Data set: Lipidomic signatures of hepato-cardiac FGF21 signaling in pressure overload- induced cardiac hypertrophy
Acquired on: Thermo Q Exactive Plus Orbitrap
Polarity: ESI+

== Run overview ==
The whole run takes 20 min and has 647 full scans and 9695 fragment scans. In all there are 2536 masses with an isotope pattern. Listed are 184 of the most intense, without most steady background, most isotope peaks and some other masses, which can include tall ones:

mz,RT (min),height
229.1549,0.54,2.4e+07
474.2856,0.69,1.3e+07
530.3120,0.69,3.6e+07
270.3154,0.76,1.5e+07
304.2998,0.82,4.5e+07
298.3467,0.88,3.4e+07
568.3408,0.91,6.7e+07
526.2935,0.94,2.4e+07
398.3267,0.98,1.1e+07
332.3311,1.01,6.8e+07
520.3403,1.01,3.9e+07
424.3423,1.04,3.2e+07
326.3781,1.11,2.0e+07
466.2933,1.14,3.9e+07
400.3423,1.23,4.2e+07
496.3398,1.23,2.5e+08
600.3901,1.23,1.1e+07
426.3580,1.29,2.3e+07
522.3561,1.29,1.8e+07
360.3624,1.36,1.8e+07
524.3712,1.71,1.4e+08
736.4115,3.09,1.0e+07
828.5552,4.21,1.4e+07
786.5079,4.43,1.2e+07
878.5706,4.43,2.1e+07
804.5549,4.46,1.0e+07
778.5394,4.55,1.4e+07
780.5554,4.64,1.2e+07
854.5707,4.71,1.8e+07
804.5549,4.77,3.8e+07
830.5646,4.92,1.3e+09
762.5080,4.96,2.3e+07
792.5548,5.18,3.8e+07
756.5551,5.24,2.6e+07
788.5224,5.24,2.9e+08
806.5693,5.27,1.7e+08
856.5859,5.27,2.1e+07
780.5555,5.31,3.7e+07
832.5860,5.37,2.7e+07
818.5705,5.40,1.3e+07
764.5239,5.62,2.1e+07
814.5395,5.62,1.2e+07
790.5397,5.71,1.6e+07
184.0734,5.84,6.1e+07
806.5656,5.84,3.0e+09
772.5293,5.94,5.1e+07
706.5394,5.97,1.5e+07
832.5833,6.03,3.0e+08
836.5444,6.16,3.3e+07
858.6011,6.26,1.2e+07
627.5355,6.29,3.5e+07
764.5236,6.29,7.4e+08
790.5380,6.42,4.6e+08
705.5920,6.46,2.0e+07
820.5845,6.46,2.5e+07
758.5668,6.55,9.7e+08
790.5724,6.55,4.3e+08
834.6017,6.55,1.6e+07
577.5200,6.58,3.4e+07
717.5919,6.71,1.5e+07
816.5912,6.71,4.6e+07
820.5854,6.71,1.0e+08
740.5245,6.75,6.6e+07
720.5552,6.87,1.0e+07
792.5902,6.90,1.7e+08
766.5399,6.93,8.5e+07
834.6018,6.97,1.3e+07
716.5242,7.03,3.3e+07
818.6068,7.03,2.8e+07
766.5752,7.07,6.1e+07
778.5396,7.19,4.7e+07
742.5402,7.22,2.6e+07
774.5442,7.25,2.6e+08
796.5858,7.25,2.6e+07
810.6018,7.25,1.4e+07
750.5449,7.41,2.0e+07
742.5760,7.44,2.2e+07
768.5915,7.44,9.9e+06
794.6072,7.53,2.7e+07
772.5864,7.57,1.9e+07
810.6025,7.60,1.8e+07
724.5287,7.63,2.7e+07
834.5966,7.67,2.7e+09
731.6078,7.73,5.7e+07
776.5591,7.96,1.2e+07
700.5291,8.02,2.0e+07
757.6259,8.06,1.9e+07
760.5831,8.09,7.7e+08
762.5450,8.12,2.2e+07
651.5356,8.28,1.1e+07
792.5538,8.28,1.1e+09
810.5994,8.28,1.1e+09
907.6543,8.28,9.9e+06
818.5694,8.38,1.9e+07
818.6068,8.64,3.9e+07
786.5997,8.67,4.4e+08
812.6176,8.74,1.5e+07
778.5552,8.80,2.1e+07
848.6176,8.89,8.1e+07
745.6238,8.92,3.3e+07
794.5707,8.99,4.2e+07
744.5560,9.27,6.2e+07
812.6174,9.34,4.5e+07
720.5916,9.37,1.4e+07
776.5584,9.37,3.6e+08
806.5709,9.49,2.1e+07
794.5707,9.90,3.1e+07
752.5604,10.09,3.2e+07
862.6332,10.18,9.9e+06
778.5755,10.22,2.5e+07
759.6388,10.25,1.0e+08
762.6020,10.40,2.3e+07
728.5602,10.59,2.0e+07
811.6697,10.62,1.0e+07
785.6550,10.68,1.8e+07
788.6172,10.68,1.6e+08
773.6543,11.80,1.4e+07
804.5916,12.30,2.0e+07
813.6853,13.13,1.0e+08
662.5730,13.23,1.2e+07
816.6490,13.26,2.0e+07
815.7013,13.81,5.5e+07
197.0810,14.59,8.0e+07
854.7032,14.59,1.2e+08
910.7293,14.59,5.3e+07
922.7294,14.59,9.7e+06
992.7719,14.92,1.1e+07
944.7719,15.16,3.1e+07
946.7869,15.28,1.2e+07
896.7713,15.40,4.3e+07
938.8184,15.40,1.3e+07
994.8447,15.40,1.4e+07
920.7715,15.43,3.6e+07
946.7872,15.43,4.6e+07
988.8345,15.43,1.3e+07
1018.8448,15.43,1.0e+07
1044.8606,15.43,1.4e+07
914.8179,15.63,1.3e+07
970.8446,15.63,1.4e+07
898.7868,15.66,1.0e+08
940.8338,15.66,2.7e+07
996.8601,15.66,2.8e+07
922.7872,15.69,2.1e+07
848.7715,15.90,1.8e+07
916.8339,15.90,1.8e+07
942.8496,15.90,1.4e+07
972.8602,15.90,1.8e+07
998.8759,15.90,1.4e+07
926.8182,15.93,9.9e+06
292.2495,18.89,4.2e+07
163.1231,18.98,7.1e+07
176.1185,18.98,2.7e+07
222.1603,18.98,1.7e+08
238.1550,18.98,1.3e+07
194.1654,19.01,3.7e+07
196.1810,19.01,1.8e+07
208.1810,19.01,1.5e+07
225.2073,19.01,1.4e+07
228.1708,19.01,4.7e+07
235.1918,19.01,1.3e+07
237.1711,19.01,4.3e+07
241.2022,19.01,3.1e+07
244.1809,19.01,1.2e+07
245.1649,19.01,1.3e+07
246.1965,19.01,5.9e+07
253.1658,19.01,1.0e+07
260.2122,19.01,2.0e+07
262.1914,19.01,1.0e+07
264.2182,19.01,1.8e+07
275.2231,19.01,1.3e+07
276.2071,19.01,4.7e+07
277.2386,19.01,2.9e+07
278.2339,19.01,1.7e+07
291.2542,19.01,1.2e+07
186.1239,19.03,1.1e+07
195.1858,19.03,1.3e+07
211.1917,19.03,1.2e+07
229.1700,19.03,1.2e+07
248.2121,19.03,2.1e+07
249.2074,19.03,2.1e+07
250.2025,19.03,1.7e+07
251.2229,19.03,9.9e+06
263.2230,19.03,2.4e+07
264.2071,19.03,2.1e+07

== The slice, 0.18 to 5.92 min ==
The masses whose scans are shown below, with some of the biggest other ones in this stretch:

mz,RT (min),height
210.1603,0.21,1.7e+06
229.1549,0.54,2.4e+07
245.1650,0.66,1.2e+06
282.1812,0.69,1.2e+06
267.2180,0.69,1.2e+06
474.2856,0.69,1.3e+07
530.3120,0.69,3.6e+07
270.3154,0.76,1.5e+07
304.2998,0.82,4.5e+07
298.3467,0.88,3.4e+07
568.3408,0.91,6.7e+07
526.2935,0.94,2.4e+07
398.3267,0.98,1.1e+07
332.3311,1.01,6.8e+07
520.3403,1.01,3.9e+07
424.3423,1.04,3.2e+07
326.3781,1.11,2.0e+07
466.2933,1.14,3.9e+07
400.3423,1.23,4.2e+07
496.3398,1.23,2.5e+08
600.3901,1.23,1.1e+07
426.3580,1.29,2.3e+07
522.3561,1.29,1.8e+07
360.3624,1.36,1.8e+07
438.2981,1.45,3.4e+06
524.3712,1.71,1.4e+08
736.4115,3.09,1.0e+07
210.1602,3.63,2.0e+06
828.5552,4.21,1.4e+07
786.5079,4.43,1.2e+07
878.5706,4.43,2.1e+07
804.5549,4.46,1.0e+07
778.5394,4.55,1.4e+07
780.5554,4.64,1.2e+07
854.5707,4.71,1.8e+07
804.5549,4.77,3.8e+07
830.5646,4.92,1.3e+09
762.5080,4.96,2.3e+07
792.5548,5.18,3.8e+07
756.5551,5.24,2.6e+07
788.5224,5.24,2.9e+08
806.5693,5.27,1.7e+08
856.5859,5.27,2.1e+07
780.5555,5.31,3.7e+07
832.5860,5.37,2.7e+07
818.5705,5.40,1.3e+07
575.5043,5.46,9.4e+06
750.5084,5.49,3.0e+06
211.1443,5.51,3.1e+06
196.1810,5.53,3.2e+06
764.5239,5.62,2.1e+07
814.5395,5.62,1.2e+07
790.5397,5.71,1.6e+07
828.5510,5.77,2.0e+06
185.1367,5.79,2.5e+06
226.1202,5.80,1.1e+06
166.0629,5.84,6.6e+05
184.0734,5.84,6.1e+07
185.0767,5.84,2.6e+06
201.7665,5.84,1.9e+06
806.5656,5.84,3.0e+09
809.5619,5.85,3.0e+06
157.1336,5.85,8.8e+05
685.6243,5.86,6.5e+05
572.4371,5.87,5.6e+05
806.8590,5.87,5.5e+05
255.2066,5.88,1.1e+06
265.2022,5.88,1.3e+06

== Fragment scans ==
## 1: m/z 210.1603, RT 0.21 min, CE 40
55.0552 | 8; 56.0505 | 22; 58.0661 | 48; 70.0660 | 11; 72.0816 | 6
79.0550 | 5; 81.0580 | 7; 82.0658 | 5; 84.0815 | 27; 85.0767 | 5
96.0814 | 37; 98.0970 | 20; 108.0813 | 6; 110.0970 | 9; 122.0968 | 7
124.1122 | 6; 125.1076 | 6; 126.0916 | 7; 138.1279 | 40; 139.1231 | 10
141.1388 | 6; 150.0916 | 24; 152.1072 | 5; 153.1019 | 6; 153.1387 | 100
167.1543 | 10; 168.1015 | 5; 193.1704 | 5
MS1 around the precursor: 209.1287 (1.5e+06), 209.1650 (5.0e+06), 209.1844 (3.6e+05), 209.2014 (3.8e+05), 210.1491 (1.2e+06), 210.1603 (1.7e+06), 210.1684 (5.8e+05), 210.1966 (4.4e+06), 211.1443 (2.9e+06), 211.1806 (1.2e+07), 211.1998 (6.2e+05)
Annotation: By mass alone: 141.1388 C8H17N2+, 139.1231 C8H15N2+, 138.1279 C9H16N+, 125.1076 C7H13N2+, 124.1122 C8H14N+, 110.0970 C7H12N+, 108.0813 C7H10N+, 98.0970 C6H12N+, 96.0814 C6H10N+, 84.0815 C5H10N+, 72.0816 C4H10N+, 70.0660 C4H8N+, 58.0661 C3H8N+. The spectrum may be mixed.

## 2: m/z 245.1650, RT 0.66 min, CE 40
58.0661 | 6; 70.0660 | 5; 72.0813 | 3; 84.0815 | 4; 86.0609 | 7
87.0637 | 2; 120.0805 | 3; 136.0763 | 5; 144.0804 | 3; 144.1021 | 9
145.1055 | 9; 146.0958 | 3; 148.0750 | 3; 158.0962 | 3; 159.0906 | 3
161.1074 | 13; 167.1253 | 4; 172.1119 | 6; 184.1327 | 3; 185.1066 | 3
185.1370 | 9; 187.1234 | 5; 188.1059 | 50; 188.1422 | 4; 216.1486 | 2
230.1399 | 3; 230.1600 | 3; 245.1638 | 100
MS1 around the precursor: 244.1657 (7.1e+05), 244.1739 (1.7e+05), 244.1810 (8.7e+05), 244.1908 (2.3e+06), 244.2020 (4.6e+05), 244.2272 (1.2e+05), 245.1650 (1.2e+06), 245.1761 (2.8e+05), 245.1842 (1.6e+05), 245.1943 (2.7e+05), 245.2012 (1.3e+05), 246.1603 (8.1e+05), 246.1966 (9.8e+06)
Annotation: By mass alone: 136.0763 C8H10NO+, 86.0609 C4H8NO+, 84.0815 C5H10N+, 72.0813 C4H10N+, 70.0660 C4H8N+, 58.0661 C3H8N+. The spectrum may be mixed.

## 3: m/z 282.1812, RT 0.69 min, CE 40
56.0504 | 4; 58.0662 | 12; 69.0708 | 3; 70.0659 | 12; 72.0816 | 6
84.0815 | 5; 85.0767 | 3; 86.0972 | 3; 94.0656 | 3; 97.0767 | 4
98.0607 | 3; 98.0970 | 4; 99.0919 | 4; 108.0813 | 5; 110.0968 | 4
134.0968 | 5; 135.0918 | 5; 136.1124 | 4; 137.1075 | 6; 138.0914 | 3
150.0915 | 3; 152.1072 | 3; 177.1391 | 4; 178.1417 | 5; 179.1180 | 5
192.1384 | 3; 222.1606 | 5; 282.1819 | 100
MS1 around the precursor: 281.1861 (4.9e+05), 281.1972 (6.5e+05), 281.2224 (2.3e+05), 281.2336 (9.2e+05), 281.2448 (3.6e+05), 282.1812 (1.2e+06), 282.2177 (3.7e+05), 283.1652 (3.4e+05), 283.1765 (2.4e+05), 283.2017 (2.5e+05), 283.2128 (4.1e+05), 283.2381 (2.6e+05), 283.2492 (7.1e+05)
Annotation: Ion formula probably C14H24N3O3+. This ion alone may not settle the call. Confidence 0.84. The spectrum may be mixed.
Peak formulas, by exact mass:
- 282.1819: precursor
- 222.1606: C12H20N3O+ (loss of C2H4O2)
- 192.1384: C12H18NO+ (loss of C2H6N2O2)
- 179.1180: C10H15N2O+ (loss of C4H9NO2)
- 177.1391: C11H17N2+ (loss of C3H7NO3)
- 152.1072: C9H14NO+ (loss of C5H10N2O2)
- 150.0915: C9H12NO+ (loss of C5H12N2O2)
- 138.0914: C8H12NO+ (loss of C6H12N2O2)
- 137.1075: C8H13N2+ (loss of C6H11NO3)
- 136.1124: C9H14N+ (loss of C5H10N2O3)
- 110.0968: C7H12N+ (loss of C7H12N2O3)
- 108.0813: C7H10N+ (loss of C7H14N2O3)
- 99.0919: C5H11N2+ (loss of C9H13NO3)
- 98.0970: C6H12N+ (loss of C8H12N2O3)
- 98.0607: C5H8NO+ (loss of C9H16N2O2)
- 97.0767: C5H9N2+ (loss of C9H15NO3)
- 94.0656: C6H8N+ (loss of C8H16N2O3)
- 86.0972: C5H12N+ (loss of C9H12N2O3)
- 85.0767: C4H9N2+ (loss of C10H15NO3)
- 84.0815: C5H10N+ (loss of C9H14N2O3)
- 72.0816: C4H10N+
- 70.0659: C4H8N+
- 69.0708: C5H9+
- 58.0662: C3H8N+
- 56.0504: C3H6N+

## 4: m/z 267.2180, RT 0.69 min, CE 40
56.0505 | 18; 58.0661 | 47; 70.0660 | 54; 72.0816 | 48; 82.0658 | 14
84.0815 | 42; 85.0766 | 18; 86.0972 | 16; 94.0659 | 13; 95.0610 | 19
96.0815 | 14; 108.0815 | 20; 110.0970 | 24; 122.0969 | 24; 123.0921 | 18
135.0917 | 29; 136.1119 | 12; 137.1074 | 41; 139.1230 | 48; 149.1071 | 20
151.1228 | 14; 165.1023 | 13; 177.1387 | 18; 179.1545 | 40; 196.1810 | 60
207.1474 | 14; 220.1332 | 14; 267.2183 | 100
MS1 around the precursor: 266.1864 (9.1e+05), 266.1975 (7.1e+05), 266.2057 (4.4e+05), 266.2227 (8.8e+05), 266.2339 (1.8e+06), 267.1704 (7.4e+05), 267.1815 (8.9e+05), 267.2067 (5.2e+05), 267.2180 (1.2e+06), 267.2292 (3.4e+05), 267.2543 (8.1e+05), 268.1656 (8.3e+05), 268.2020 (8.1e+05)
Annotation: By mass alone: 139.1230 C8H15N2+, 137.1074 C8H13N2+, 123.0921 C7H11N2+, 110.0970 C7H12N+, 108.0815 C7H10N+, 96.0815 C6H10N+, 95.0610 C5H7N2+, 94.0659 C6H8N+, 86.0972 C5H12N+, 85.0766 C4H9N2+, 84.0815 C5H10N+, 82.0658 C5H8N+, 72.0816 C4H10N+, 70.0660 C4H8N+. The spectrum may be mixed.

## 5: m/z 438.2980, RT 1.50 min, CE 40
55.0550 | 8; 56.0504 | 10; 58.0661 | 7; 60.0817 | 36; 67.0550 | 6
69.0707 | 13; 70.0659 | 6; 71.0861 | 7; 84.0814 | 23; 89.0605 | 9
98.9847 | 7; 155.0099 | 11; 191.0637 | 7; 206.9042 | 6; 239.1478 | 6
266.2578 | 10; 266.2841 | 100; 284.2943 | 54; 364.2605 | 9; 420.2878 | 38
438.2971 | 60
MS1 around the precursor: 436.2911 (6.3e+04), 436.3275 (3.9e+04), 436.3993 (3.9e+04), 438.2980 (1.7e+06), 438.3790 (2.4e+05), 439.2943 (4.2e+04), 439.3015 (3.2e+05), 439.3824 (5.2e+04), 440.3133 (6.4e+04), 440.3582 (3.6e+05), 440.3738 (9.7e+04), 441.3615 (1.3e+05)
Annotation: By mass alone: 89.0605 C4H9O2+, 84.0814 C5H10N+, 71.0861 C5H11+, 70.0659 C4H8N+, 69.0707 C5H9+, 67.0550 C5H7+, 60.0817 C3H10N+, 58.0661 C3H8N+, 56.0504 C3H6N+, 55.0550 C4H7+.

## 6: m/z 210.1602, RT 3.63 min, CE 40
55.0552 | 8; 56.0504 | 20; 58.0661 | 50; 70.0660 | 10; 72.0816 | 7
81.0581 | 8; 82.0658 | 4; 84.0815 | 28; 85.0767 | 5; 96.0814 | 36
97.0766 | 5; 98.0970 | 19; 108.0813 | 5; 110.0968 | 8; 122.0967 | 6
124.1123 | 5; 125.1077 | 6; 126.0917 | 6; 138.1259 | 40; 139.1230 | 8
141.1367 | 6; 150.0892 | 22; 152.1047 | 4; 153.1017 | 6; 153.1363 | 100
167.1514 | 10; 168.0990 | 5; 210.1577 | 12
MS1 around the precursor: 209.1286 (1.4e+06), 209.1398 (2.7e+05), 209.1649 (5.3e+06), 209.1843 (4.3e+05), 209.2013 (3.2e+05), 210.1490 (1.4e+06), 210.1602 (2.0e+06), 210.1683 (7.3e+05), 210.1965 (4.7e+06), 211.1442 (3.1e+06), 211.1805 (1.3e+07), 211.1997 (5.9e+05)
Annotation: Composition C11H20N3O+; not identified further. This ion alone may not settle the call. The spectrum may be mixed.

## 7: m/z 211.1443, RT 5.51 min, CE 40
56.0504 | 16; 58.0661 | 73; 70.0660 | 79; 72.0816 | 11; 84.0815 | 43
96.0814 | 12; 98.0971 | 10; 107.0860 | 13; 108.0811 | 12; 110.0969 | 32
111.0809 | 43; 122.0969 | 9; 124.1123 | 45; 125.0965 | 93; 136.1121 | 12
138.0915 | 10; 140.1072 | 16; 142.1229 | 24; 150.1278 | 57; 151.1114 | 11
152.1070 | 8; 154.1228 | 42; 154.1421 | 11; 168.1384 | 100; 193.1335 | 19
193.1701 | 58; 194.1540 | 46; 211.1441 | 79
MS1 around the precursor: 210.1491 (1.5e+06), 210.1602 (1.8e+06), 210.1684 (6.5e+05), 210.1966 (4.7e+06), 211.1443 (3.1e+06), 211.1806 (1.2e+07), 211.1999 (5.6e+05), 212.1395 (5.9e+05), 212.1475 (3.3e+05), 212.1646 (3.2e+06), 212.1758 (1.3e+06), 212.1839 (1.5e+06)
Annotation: Composition C11H19N2O2+; not identified further. Confidence 0.93.
Peak formulas, by exact mass:
- 211.1441: precursor
- 168.1384: C10H18NO+ (loss of HNCO)
- 154.1228: C9H16NO+ (loss of C2H3NO)
- 152.1070: C9H14NO+ (loss of C2H5NO)
- 150.1278: C10H16N+ (loss of CH3NO2)
- 142.1229: C8H16NO+ (loss of C3H3NO)
- 140.1072: C8H14NO+ (loss of C3H5NO)
- 138.0915: C8H12NO+ (loss of C3H7NO)
- 136.1121: C9H14N+ (loss of C2H5NO2)
- 125.0965: C8H13O+ (loss of C3H6N2O)
- 124.1123: C8H14N+ (loss of C3H5NO2)
- 111.0809: C7H11O+ (loss of C4H8N2O)
- 110.0969: C7H12N+ (loss of C4H7NO2)
- 108.0811: C7H10N+ (loss of C4H9NO2)
- 107.0860: C8H11+ (loss of C3H8N2O2)
- 98.0971: C6H12N+ (loss of C5H7NO2)
- 96.0814: C6H10N+ (loss of C5H9NO2)
- 84.0815: C5H10N+ (loss of C6H9NO2)
- 72.0816: C4H10N+ (loss of C7H9NO2)
- 70.0660: C4H8N+ (loss of C7H11NO2)
- 58.0661: C3H8N+ (loss of C8H11NO2)
- 56.0504: C3H6N+ (loss of C8H13NO2)

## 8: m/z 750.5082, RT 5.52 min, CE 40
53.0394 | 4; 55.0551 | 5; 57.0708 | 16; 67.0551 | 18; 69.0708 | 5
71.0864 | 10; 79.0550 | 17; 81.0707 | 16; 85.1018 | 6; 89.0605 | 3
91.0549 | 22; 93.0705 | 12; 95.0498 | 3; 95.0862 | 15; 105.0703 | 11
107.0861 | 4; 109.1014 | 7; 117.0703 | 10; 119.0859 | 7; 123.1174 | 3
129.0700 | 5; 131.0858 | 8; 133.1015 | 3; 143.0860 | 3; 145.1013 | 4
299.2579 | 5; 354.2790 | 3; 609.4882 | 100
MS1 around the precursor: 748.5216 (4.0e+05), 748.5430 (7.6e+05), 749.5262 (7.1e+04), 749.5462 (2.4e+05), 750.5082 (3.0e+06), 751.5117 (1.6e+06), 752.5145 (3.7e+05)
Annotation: phosphatidylethanolamine; PE 37:6; C42H72NO8P; [M+H]+. Only the total of carbons and double bonds is known.
Peak formulas, by exact mass:
- 145.1013: C11H13+
- 131.0858: C10H11+
- 129.0700: C10H9+
- 119.0859: C9H11+
- 117.0703: C9H9+
- 109.1014: C8H13+
- 107.0861: C8H11+
- 105.0703: C8H9+
- 95.0862: C7H11+
- 93.0705: C7H9+
- 91.0549: C7H7+
- 85.1018: C6H13+
- 81.0707: C6H9+
- 79.0550: C6H7+
- 71.0864: C5H11+
- 69.0708: C5H9+
- 67.0551: C5H7+
- 57.0708: C4H9+
- 55.0551: C4H7+

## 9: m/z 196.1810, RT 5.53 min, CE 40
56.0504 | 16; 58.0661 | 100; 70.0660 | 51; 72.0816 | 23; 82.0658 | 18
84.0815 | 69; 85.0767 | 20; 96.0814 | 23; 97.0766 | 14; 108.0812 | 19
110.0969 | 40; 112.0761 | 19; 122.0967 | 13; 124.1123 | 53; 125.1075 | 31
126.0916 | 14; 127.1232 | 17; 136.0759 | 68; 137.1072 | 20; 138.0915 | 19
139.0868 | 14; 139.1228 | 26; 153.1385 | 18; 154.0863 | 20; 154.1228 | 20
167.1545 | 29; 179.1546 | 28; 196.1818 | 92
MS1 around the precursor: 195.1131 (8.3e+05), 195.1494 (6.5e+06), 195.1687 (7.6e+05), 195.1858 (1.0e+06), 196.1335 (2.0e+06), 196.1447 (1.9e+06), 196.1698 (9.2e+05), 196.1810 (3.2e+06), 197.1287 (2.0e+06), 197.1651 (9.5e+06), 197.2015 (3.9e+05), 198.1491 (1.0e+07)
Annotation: Composition C11H22N3+; not identified further. Confidence 0.91.
Peak formulas, by exact mass:
- 196.1818: precursor
- 179.1546: C11H19N2+ (loss of NH3)
- 167.1545: C10H19N2+ (loss of CH3N)
- 153.1385: C9H17N2+ (loss of C2H5N)
- 139.1228: C8H15N2+ (loss of C3H7N)
- 137.1072: C8H13N2+ (loss of C3H9N)
- 127.1232: C7H15N2+ (loss of C4H7N)
- 125.1075: C7H13N2+ (loss of C4H9N)
- 124.1123: C8H14N+ (loss of C3H8N2)
- 110.0969: C7H12N+ (loss of C4H10N2)
- 108.0812: C7H10N+ (loss of C4H12N2)
- 97.0766: C5H9N2+ (loss of C6H13N)
- 96.0814: C6H10N+ (loss of C5H12N2)
- 85.0767: C4H9N2+ (loss of C7H13N)
- 84.0815: C5H10N+ (loss of C6H12N2)
- 82.0658: C5H8N+ (loss of C6H14N2)
- 72.0816: C4H10N+ (loss of C7H12N2)
- 70.0660: C4H8N+ (loss of C7H14N2)
- 58.0661: C3H8N+ (loss of C8H14N2)
- 56.0504: C3H6N+ (loss of C8H16N2)

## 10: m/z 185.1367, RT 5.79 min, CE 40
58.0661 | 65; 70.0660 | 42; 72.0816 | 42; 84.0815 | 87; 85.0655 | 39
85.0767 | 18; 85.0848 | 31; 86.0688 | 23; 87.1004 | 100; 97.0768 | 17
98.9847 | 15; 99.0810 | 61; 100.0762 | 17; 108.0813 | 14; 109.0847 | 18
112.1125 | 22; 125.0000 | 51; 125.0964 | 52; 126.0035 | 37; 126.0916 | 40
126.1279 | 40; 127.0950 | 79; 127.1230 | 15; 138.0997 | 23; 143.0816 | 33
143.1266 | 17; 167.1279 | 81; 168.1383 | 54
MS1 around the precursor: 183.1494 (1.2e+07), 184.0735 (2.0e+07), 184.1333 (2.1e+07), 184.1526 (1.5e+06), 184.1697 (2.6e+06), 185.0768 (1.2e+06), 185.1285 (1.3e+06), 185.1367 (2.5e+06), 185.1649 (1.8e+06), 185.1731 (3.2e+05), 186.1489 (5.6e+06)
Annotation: Composition C10H18NO2+; not identified further. The selected precursor is its M+1 isotope peak. The spectrum may be mixed.

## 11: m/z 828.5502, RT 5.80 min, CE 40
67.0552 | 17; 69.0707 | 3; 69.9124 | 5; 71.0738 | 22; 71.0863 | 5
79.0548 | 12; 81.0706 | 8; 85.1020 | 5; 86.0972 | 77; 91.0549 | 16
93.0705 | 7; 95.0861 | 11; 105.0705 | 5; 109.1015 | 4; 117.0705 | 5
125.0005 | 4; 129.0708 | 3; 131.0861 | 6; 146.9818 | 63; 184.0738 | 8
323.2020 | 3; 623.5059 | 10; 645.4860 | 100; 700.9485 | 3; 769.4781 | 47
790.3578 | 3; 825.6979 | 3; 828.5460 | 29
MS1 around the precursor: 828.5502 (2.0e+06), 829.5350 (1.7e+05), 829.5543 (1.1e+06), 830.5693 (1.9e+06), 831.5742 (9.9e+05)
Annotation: Ion C46H80NNaO8P+, likely [M+Na]+ of C46H80NO8P; structure open. Confidence 0.82.
Peak formulas, by exact mass:
- 828.5460: precursor
- 645.4860: C34H71NaO7P+ (loss of C12H9NO)
- 146.9818: C2H5NaO4P+
- 131.0861: C10H11+
- 117.0705: C9H9+
- 105.0705: C8H9+
- 95.0861: C7H11+
- 93.0705: C7H9+
- 91.0549: C7H7+
- 86.0972: C5H12N+
- 85.1020: C6H13+
- 81.0706: C6H9+
- 79.0548: C6H7+
- 71.0863: C5H11+
- 67.0552: C5H7+

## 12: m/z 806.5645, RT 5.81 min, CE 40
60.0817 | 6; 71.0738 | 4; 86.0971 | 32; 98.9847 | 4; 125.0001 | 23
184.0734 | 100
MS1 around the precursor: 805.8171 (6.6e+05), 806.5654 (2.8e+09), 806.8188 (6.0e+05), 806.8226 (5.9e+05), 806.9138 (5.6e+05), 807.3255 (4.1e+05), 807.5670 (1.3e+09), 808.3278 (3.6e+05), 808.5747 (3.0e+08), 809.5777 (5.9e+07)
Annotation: By mass alone: 86.0971 C5H12N+, 60.0817 C3H10N+.

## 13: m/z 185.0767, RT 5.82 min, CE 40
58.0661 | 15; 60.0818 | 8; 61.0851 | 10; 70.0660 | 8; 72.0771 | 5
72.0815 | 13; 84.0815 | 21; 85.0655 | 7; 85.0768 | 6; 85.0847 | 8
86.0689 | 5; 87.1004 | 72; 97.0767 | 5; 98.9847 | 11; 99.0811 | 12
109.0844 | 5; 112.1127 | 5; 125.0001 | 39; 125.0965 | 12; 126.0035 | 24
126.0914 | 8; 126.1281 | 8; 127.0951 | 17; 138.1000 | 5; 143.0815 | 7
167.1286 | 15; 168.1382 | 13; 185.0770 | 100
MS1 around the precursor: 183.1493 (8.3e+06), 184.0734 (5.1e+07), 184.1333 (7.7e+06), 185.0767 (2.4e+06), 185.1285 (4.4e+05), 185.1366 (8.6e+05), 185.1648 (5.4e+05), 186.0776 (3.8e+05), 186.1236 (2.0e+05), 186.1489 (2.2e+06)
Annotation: Composition C5H15NO4P+; not identified further. The selected precursor is its M+1 isotope peak.

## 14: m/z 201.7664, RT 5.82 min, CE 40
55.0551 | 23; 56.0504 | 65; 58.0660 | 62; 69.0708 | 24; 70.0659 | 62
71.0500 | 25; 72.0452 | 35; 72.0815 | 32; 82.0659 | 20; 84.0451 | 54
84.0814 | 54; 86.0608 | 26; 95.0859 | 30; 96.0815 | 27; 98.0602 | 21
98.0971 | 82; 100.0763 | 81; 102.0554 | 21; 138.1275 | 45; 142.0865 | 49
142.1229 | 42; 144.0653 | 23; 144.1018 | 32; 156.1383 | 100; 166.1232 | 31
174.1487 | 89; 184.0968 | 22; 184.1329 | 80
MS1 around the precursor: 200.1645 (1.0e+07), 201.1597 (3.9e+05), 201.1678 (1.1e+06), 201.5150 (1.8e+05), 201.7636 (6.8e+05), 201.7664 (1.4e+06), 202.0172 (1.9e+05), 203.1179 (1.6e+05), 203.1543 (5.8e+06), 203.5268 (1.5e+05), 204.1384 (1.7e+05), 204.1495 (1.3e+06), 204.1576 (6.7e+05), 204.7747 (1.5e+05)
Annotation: No confident match or formula.

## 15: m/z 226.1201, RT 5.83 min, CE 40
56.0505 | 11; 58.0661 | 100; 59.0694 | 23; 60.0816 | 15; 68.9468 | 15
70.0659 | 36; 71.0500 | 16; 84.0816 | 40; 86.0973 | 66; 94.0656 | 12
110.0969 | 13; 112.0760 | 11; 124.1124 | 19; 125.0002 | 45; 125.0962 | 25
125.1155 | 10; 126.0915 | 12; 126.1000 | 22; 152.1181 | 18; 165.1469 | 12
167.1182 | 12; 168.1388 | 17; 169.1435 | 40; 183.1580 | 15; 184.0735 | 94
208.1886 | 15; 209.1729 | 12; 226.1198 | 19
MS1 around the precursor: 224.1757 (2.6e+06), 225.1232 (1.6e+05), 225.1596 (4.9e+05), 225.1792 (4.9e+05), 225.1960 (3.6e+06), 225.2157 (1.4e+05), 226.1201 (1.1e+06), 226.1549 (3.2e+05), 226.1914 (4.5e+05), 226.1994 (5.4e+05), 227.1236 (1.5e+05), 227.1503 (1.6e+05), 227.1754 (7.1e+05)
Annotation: Neutral losses: C3H6 to 184.0735. By mass alone: 124.1124 C8H14N+, 112.0760 C6H10NO+, 110.0969 C7H12N+, 94.0656 C6H8N+, 86.0973 C5H12N+, 84.0816 C5H10N+, 71.0500 C4H7O+, 70.0659 C4H8N+, 60.0816 C3H10N+, 58.0661 C3H8N+. The spectrum may be mixed.

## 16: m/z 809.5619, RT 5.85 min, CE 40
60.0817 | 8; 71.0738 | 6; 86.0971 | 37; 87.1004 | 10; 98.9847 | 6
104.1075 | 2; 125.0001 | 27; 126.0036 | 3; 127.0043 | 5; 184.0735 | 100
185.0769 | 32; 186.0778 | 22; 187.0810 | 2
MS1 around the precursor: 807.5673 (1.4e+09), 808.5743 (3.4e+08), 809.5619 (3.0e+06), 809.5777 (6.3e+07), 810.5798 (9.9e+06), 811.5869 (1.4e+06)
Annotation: By mass alone: 86.0971 C5H12N+, 60.0817 C3H10N+. The spectrum may be mixed.

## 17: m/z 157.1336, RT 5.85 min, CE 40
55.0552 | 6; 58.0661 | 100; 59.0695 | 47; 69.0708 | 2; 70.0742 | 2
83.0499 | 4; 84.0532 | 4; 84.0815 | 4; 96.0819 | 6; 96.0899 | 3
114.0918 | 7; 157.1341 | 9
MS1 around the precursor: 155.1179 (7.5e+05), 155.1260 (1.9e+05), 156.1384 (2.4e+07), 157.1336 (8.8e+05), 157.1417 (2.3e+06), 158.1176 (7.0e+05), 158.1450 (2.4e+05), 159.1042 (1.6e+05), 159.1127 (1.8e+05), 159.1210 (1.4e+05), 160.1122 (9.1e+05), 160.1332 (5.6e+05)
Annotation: Ion C8H17N2O+, likely [M+H]+ of C8H16N2O; structure open. Confidence 0.83. The spectrum may be mixed.
Peak formulas, by exact mass:
- 157.1341: precursor
- 114.0918: C6H12NO+ (loss of C2H5N)
- 96.0819: C6H10N+ (loss of C2H7NO)
- 58.0661: C3H8N+ (loss of C5H9NO)
- 55.0552: C4H7+ (loss of C4H10N2O)

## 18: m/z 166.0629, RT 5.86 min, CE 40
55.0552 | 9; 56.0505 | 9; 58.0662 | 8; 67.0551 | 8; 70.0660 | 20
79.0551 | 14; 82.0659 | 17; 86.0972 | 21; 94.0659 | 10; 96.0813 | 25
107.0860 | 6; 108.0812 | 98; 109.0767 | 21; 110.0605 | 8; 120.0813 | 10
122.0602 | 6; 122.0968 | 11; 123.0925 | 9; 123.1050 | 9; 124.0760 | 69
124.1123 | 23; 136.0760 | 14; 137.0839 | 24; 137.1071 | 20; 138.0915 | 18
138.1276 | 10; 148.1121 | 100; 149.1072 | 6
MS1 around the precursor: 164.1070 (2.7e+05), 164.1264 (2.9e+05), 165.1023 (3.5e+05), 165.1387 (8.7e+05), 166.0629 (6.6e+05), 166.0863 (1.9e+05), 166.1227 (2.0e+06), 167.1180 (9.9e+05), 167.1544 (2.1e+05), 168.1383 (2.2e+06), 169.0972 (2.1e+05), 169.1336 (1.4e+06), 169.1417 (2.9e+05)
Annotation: Composition C5H13NO3P+; not identified further. This ion alone may not settle the call. The spectrum may be mixed.

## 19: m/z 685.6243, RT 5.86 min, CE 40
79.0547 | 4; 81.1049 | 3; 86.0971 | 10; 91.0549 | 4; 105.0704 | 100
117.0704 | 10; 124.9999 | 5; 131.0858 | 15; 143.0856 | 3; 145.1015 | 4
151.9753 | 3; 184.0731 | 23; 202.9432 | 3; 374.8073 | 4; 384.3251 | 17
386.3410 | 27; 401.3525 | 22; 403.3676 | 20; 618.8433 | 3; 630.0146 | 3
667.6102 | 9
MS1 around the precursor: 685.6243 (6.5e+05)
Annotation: By mass alone: 131.0858 C10H11+, 117.0704 C9H9+, 105.0704 C8H9+, 86.0971 C5H12N+.

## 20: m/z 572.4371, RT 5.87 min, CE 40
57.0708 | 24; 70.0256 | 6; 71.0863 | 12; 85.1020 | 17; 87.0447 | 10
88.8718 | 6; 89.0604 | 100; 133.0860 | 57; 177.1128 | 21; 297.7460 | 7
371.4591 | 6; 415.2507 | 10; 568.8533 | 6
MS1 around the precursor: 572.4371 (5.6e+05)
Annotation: [M+NH4]+ of C28H58O10; a weak lead is CCCCCCCCCCOCCOCCOCCOCCOCCOCCOCCOCCOCCO or something close to it. Confidence 0.52. Class: Organooxygen compounds.
Peak formulas, by exact mass:
- 177.1128: C8H17O4+
- 133.0860: C6H13O3+
- 89.0604: C4H9O2+
- 87.0447: C4H7O2+
- 85.1020: C6H13+
- 71.0863: C5H11+
- 57.0708: C4H9+

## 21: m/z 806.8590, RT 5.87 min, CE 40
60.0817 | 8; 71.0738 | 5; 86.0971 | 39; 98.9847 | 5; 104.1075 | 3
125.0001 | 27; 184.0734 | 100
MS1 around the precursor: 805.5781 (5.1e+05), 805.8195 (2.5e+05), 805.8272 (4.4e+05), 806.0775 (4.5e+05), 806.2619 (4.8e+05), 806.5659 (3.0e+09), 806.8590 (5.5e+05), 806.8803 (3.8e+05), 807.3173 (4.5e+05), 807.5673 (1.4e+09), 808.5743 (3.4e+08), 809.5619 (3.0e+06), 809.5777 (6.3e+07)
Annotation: By mass alone: 86.0971 C5H12N+, 60.0817 C3H10N+. The spectrum may be mixed.

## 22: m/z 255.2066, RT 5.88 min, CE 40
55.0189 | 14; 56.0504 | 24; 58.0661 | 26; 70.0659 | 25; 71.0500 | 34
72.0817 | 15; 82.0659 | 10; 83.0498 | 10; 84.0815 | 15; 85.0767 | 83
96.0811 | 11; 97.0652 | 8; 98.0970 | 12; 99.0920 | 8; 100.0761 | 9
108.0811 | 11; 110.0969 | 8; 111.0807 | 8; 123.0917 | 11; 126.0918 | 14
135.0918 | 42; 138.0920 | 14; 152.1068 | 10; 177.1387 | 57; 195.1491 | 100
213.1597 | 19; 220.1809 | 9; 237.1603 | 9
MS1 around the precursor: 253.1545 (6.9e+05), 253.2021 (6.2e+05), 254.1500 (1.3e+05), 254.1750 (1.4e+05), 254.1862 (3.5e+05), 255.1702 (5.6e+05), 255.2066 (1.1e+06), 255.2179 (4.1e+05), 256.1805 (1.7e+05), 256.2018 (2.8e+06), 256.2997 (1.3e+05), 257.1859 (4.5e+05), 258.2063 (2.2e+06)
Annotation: Neutral losses: C3H6 to 213.1597. By mass alone: 138.0920 C8H12NO+, 126.0918 C7H12NO+, 123.0917 C7H11N2+, 110.0969 C7H12N+, 108.0811 C7H10N+, 100.0761 C5H10NO+, 99.0920 C5H11N2+, 98.0970 C6H12N+, 97.0652 C6H9O+, 96.0811 C6H10N+, 85.0767 C4H9N2+, 84.0815 C5H10N+, 83.0498 C5H7O+, 82.0659 C5H8N+, 72.0817 C4H10N+, 71.0500 C4H7O+, 70.0659 C4H8N+, 58.0661 C3H8N+, 56.0504 C3H6N+.

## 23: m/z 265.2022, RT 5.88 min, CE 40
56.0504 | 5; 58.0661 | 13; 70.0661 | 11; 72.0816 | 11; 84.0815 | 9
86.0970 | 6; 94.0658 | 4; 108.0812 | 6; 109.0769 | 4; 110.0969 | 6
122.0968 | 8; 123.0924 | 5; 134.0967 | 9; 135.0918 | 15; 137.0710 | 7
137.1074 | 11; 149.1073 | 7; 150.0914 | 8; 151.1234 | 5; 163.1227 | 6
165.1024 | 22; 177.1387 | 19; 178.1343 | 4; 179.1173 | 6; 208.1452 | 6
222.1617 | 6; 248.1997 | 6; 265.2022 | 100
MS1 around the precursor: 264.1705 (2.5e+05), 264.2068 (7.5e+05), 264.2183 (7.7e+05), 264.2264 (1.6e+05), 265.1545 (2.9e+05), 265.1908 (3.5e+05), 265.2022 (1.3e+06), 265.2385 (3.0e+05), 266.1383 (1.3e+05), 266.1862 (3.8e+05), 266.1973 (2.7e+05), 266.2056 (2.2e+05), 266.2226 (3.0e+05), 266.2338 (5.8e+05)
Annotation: By mass alone: 151.1234 C9H15N2+, 137.1074 C8H13N2+, 123.0924 C7H11N2+, 110.0969 C7H12N+, 109.0769 C6H9N2+, 108.0812 C7H10N+, 94.0658 C6H8N+, 86.0970 C5H12N+, 84.0815 C5H10N+, 72.0816 C4H10N+, 70.0661 C4H8N+, 56.0504 C3H6N+.

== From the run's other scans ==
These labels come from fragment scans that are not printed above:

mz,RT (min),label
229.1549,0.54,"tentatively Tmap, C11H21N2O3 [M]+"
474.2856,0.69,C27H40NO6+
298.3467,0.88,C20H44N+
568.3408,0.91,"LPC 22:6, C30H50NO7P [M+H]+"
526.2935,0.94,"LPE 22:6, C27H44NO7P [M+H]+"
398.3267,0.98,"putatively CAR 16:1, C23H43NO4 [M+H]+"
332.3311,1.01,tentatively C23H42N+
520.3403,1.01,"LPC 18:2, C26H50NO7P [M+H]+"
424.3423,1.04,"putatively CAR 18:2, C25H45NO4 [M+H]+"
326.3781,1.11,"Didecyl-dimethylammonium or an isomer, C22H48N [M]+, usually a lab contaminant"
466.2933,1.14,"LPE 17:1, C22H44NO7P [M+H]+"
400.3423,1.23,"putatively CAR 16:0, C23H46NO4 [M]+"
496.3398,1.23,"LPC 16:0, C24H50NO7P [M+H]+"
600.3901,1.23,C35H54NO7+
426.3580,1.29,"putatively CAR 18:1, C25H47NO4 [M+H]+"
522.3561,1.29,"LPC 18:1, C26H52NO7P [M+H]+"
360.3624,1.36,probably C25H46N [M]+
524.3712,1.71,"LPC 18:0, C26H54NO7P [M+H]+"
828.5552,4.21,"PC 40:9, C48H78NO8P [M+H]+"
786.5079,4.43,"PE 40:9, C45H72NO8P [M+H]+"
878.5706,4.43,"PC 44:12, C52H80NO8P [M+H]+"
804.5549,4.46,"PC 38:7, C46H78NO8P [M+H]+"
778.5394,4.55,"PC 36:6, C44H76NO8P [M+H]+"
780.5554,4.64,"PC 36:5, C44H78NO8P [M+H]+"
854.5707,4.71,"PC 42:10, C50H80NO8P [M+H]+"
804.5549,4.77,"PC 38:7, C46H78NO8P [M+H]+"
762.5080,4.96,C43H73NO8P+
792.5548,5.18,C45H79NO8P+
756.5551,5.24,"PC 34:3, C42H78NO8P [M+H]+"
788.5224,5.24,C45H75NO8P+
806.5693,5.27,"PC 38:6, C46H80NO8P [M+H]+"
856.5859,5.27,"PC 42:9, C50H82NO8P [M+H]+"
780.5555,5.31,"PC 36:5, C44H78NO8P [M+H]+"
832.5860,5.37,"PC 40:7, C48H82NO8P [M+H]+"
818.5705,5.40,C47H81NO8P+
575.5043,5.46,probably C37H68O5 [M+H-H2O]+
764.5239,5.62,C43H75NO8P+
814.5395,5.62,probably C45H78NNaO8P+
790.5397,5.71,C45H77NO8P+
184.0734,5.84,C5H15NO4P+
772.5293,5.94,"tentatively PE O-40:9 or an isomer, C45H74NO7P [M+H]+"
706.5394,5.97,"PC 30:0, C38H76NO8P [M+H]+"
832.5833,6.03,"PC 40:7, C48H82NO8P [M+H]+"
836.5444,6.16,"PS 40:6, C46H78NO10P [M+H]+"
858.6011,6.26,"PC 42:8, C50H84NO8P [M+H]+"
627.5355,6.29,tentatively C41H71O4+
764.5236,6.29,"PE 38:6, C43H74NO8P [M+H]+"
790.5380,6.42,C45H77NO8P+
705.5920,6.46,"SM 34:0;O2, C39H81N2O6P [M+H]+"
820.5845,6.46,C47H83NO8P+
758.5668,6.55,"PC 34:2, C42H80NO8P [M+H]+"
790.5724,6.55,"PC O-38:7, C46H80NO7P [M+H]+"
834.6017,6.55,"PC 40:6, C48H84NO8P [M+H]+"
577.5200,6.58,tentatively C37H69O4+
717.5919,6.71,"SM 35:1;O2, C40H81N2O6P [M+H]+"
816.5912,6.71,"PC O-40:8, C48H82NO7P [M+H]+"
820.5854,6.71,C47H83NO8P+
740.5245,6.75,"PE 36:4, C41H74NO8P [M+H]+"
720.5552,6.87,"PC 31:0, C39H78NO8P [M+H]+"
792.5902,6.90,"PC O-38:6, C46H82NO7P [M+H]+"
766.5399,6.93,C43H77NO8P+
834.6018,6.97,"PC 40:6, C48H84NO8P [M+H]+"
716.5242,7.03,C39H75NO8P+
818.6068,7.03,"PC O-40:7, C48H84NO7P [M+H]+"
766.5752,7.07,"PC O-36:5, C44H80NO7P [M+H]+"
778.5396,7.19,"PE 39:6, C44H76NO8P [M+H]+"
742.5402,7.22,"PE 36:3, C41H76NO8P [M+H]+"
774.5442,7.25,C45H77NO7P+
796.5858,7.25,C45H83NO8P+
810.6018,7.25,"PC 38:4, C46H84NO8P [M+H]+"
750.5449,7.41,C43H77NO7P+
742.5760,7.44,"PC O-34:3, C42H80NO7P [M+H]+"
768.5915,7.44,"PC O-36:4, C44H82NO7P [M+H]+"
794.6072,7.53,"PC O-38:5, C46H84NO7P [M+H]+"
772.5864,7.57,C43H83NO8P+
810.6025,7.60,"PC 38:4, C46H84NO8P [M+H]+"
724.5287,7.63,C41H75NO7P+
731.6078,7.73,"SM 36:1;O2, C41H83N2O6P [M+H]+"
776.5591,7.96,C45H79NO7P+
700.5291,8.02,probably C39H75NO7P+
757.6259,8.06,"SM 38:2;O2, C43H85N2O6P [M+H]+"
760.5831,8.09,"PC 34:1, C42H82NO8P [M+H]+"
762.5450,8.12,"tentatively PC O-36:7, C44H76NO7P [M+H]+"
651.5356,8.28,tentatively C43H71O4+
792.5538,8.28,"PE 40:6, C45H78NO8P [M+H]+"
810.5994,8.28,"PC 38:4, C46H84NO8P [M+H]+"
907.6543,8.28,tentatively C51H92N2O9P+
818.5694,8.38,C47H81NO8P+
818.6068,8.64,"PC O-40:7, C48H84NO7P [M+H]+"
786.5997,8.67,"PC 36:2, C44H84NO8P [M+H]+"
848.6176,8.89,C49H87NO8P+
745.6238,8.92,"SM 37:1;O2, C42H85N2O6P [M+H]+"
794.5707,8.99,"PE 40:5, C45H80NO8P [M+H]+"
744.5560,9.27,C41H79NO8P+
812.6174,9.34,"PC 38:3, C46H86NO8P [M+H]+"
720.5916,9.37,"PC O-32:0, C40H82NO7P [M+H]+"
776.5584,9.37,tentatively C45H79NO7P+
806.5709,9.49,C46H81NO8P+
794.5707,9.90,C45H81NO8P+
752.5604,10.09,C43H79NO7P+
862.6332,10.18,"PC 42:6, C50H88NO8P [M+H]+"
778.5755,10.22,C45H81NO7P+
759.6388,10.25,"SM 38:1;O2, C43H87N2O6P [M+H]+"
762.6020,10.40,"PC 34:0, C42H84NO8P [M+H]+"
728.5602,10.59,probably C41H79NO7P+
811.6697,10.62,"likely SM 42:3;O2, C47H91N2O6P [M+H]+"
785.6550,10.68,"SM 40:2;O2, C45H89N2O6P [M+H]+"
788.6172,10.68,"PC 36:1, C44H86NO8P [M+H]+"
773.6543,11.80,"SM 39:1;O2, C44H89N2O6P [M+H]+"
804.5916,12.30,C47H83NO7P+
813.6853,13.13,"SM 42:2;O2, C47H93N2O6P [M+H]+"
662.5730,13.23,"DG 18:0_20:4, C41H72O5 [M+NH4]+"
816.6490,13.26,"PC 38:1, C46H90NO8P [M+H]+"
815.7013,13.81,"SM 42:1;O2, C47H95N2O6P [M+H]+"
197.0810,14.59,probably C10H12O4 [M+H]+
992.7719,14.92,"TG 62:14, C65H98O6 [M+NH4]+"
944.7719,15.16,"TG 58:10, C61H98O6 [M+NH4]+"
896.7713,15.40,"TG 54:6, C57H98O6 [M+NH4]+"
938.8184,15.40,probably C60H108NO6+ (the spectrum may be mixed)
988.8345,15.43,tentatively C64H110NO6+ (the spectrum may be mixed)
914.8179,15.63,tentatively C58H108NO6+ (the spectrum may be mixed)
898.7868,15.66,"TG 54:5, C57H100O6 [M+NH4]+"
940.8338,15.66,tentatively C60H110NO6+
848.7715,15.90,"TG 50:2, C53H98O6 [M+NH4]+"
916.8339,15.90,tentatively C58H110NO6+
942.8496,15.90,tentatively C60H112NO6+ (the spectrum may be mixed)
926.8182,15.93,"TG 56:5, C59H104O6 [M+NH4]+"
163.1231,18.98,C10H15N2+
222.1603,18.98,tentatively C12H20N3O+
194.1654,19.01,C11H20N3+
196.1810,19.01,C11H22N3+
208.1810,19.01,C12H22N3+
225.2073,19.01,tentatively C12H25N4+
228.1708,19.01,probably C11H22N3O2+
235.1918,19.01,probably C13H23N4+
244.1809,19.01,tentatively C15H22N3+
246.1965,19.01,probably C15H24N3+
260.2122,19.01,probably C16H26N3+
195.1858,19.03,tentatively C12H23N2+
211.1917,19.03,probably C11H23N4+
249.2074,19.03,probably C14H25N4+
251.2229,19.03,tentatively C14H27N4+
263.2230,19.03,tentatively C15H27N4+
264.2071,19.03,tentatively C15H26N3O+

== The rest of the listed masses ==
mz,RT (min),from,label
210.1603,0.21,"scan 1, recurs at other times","unknown (perhaps background, or a peak's tail)"
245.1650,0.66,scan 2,unknown
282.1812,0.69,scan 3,tentatively C14H24N3O3+ (the spectrum may be mixed)
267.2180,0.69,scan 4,unknown
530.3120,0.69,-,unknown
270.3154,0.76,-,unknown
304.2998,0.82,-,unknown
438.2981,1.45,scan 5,unknown
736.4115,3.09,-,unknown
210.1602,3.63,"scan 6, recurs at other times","probably C11H20N3O+ (the spectrum may be mixed) (perhaps background, or a peak's tail)"
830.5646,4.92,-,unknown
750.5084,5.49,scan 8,"PE 37:6, C42H72NO8P [M+H]+"
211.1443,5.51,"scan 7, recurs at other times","C11H19N2O2+ (perhaps background, or a peak's tail)"
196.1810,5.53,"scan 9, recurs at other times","C11H22N3+ (perhaps background, or a peak's tail)"
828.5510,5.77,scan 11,probably C46H80NO8P [M+Na]+
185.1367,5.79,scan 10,perhaps an isotope peak of C10H18NO2+
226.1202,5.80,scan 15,unknown
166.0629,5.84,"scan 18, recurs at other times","probably C5H13NO3P+ (the spectrum may be mixed) (perhaps background, or a peak's tail)"
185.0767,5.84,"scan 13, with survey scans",probably an isotope peak of 184.0734
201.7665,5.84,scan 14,unknown
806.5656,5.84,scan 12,unknown
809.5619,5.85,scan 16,unknown
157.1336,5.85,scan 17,probably C8H16N2O [M+H]+ (the spectrum may be mixed)
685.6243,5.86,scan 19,unknown
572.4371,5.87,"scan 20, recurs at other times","tentatively CCCCCCCCCCOCCOCCOCCOCCOCCOCCOCCOCCOCCO or an isomer, C28H58O10 [M+NH4]+, usually a lab contaminant (perhaps background, or a peak's tail)"
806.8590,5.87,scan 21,unknown
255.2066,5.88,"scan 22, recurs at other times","unknown (perhaps background, or a peak's tail)"
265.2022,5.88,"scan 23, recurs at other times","unknown (perhaps background, or a peak's tail)"
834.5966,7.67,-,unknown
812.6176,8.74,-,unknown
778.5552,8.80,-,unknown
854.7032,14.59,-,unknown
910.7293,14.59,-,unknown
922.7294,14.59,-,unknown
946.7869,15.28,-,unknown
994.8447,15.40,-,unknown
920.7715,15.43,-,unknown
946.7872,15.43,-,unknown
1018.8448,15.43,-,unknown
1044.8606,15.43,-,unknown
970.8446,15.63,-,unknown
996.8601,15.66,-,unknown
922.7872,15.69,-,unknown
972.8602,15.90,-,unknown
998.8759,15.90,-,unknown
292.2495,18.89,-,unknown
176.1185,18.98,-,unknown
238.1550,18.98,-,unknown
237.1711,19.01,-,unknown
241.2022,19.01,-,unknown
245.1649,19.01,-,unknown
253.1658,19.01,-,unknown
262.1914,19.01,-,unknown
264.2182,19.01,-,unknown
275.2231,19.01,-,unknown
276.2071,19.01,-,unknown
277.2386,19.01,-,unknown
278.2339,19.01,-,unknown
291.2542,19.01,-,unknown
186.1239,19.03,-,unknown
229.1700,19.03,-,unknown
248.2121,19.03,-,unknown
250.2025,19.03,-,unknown